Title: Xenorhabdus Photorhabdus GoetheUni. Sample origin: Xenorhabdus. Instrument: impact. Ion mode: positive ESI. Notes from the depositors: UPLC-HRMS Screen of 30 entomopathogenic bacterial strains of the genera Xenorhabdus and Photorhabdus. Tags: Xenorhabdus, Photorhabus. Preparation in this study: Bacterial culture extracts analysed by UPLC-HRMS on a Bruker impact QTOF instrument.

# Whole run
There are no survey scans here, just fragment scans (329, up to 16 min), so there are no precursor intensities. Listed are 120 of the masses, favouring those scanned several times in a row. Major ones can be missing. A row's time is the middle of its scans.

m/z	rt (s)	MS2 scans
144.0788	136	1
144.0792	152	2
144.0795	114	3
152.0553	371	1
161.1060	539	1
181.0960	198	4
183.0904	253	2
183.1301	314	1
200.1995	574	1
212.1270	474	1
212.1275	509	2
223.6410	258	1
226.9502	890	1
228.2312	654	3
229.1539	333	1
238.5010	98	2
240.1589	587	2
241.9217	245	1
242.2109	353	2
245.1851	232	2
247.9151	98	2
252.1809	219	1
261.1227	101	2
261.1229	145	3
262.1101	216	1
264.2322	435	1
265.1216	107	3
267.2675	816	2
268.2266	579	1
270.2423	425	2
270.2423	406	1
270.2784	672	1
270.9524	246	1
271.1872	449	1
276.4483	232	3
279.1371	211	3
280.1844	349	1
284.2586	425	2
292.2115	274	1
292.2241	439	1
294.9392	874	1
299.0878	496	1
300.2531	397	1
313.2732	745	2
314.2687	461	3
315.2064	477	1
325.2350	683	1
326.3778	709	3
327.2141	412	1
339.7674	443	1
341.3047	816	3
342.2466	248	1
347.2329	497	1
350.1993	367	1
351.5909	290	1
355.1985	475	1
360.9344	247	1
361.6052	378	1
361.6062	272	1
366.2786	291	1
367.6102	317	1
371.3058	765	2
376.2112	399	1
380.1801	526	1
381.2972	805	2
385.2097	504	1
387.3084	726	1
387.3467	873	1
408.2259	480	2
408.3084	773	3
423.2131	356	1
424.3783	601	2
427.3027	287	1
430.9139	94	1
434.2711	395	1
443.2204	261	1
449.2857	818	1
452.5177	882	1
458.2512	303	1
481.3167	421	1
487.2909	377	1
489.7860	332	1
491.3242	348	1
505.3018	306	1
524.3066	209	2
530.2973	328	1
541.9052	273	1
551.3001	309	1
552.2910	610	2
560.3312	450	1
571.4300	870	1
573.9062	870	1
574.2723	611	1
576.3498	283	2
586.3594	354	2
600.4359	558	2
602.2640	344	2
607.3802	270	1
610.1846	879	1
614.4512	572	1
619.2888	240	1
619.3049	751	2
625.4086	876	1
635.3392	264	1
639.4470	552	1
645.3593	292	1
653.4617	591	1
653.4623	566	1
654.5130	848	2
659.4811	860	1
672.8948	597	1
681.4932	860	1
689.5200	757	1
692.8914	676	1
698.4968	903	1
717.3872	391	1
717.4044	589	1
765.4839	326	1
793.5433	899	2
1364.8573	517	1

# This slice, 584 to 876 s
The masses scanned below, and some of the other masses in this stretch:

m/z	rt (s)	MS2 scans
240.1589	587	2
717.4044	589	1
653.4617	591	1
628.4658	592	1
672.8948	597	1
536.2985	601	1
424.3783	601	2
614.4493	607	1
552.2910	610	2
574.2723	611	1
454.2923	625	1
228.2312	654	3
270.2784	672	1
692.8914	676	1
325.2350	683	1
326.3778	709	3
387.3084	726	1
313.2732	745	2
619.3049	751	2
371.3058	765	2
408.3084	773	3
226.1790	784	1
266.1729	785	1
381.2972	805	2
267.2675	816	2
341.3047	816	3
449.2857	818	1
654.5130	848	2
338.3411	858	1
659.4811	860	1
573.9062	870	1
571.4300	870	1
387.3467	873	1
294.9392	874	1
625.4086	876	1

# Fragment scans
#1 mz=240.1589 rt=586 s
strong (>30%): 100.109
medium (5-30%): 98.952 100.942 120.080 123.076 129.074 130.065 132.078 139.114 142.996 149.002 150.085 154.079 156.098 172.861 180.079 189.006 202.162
Tentative composition C13H22NO3+.
Assigned peaks: m/z 132.078 C9H10N+ | m/z 130.065 C9H8N+ | m/z 120.080 C8H10N+ (C5H12O3 lost) | m/z 100.109 C6H14N+ (C7H8O3 lost)

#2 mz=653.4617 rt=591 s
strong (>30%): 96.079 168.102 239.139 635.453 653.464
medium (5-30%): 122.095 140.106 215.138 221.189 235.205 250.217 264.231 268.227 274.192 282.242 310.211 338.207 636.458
Neutral losses: H2O to 635.453. Candidate ion formulas, none certain: C43H61N2O3+ 0.11.

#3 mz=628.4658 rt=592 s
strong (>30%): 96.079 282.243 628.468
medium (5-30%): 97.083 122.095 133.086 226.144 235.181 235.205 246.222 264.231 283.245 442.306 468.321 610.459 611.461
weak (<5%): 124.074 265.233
Candidate ion formulas, none certain: C35H67NO6P+ 0.72; C42H62NO3+ 0.27. Top candidate: [M+H]+ of C35H66NO6P. Assuming C35H67NO6P+: assigned product ions: 610.459 C35H65NO5P+, 468.321 C26H47NO4P+, 442.306 C24H45NO4P+, 282.243 C17H32NO2+, 264.231 C17H30NO+, 246.222 C17H28N+, 235.205 C16H27O+, 226.144 C12H20NO3+, 124.074 C7H10NO+, 122.095 C8H12N+, 96.079 C6H10N+.

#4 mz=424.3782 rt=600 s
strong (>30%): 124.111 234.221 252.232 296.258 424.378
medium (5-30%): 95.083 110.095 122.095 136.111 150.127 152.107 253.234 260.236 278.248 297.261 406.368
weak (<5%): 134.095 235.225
Ion formula C26H50NO3+; adduct and structure open.
Assigned peaks: m/z 424.378 precursor | m/z 406.368 C26H48NO2+ (H2O lost) | m/z 296.258 C18H34NO2+ (C8H16O lost) | m/z 278.248 C18H32NO+ (C8H18O2 lost) | m/z 252.232 C16H30NO+ (C10H20O2 lost) | m/z 234.221 C16H28N+ (C10H22O3 lost) | m/z 152.107 C9H14NO+ | m/z 150.127 C10H16N+ | m/z 136.111 C9H14N+ | m/z 134.095 C9H12N+ | m/z 124.111 C8H14N+ | m/z 122.095 C8H12N+ | m/z 110.095 C7H12N+ | m/z 95.083 C7H11+

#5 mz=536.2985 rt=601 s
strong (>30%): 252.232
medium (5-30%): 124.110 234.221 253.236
Candidate ion formulas, none certain: C32H42NO6+ 0.14.

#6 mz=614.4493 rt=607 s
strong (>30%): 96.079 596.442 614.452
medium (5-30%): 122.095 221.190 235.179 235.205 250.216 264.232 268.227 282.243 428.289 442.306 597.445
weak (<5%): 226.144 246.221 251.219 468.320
Candidate ion formulas, none certain: C41H60NO3+ 0.43; C36H60N3O5+ 0.40.

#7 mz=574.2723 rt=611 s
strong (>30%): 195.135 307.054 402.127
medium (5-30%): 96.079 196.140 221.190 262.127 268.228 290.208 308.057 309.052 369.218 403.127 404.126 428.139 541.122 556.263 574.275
No annotation.

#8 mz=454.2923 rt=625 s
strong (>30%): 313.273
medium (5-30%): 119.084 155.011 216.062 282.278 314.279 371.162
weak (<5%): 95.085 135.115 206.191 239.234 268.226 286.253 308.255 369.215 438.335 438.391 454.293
LPE 16:0, C21H44NO7P, [M+H]+; lysophosphatidylethanolamine by its class-specific fragments. The spectrum gives chain length, not branching or attachment site.
Assigned peaks: m/z 454.293 precursor | m/z 313.273 C19H37O3+ (C2H8NO4P lost) | m/z 308.255 C19H34NO2+ | m/z 282.278 C18H36NO+ (C3H9O6P lost) | m/z 119.084 C9H11+

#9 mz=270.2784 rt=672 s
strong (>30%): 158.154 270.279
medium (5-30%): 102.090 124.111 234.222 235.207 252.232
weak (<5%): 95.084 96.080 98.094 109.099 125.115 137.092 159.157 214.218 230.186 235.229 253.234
Ion C17H36NO+, likely [M+H]+ of C17H35NO; structure open.
Assigned peaks: m/z 270.279 precursor | m/z 158.154 C9H20NO+ (C8H16 lost) | m/z 124.111 C8H14N+ | m/z 102.090 C5H12NO+ (C12H24 lost) | m/z 98.094 C6H12N+ (C11H24O lost) | m/z 96.080 C6H10N+

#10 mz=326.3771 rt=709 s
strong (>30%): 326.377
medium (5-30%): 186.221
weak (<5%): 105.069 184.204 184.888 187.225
Didecyl-dimethylammonium, CCCCCCCCCC[N+](C)(C)CCCCCCCCCC or a close isomer (C22H48N, [M]+).
Assigned peaks: m/z 326.377 precursor | m/z 186.221 C12H28N+ (C10H20 lost) | m/z 184.204 C12H26N+ (C10H22 lost)

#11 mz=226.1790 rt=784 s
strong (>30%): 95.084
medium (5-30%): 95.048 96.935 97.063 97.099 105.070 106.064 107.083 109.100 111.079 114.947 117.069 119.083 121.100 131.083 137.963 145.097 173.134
Ion formula C13H24NO2+; adduct and structure open.
Assigned peaks: m/z 131.083 C10H11+ | m/z 121.100 C9H13+ (C4H11NO2 lost) | m/z 119.083 C9H11+ | m/z 117.069 C9H9+ | m/z 111.079 C7H11O+ (C6H13NO lost) | m/z 109.100 C8H13+ (C5H11NO2 lost) | m/z 107.083 C8H11+ (C5H13NO2 lost) | m/z 106.064 C7H8N+ | m/z 105.070 C8H9+ | m/z 97.099 C7H13+ (C6H11NO2 lost) | m/z 97.063 C6H9O+ (C7H15NO lost) | m/z 95.084 C7H11+ (C6H13NO2 lost) | m/z 95.048 C6H7O+ (C7H17NO lost)

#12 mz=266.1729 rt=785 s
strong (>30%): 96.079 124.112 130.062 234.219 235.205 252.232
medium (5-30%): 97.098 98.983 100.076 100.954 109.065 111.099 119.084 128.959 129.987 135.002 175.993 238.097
Tentative composition C15H24NO3+. Much of the strong signal is not assigned to this ion.

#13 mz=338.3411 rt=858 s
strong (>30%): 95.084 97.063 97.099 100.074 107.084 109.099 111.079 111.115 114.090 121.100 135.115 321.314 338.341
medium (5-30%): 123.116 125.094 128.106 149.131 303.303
C22H43NO, [M+H]+: FA 22:1 amide or an isomer (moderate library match).
Assigned peaks: m/z 338.341 precursor | m/z 321.314 C22H41O+ (NH3 lost) | m/z 303.303 C22H39+ (H2O + NH3 lost) | m/z 149.131 C11H17+ | m/z 135.115 C10H15+ | m/z 128.106 C7H14NO+ | m/z 125.094 C8H13O+ | m/z 123.116 C9H15+ | m/z 121.100 C9H13+ | m/z 114.090 C6H12NO+ | m/z 111.115 C8H15+ | m/z 109.099 C8H13+ | m/z 107.084 C8H11+ | m/z 100.074 C5H10NO+ | m/z 97.099 C7H13+ | m/z 95.084 C7H11+

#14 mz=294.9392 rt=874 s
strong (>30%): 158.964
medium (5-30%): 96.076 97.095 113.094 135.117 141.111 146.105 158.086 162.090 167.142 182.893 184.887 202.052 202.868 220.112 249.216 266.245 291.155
Unknown.

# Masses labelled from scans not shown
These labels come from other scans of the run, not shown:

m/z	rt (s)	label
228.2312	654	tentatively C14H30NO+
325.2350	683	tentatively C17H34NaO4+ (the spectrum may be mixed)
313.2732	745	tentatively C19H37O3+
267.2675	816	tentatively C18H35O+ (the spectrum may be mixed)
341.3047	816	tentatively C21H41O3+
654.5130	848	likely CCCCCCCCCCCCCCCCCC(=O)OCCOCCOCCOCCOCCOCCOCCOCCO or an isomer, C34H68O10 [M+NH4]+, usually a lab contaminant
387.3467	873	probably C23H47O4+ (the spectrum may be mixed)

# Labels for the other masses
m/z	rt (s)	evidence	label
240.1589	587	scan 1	tentatively C13H22NO3+
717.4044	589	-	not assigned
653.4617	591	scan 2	not assigned
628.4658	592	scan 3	not assigned
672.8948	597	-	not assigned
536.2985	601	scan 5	not assigned
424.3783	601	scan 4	C26H50NO3+
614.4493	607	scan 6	not assigned
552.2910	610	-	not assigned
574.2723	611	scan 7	not assigned
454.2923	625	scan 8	LPE 16:0, C21H44NO7P [M+H]+
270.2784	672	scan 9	probably C17H35NO [M+H]+
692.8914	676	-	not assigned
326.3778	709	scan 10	Didecyl-dimethylammonium or an isomer, C22H48N [M]+, usually a lab contaminant
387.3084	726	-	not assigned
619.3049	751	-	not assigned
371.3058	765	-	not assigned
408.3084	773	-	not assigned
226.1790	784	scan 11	C13H24NO2+
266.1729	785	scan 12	tentatively C15H24NO3+ (the spectrum may be mixed)
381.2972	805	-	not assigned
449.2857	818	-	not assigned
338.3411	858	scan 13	tentatively FA 22:1 amide or an isomer, C22H43NO [M+H]+, usually a lab contaminant
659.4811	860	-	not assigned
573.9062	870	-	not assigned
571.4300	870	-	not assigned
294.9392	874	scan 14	not assigned
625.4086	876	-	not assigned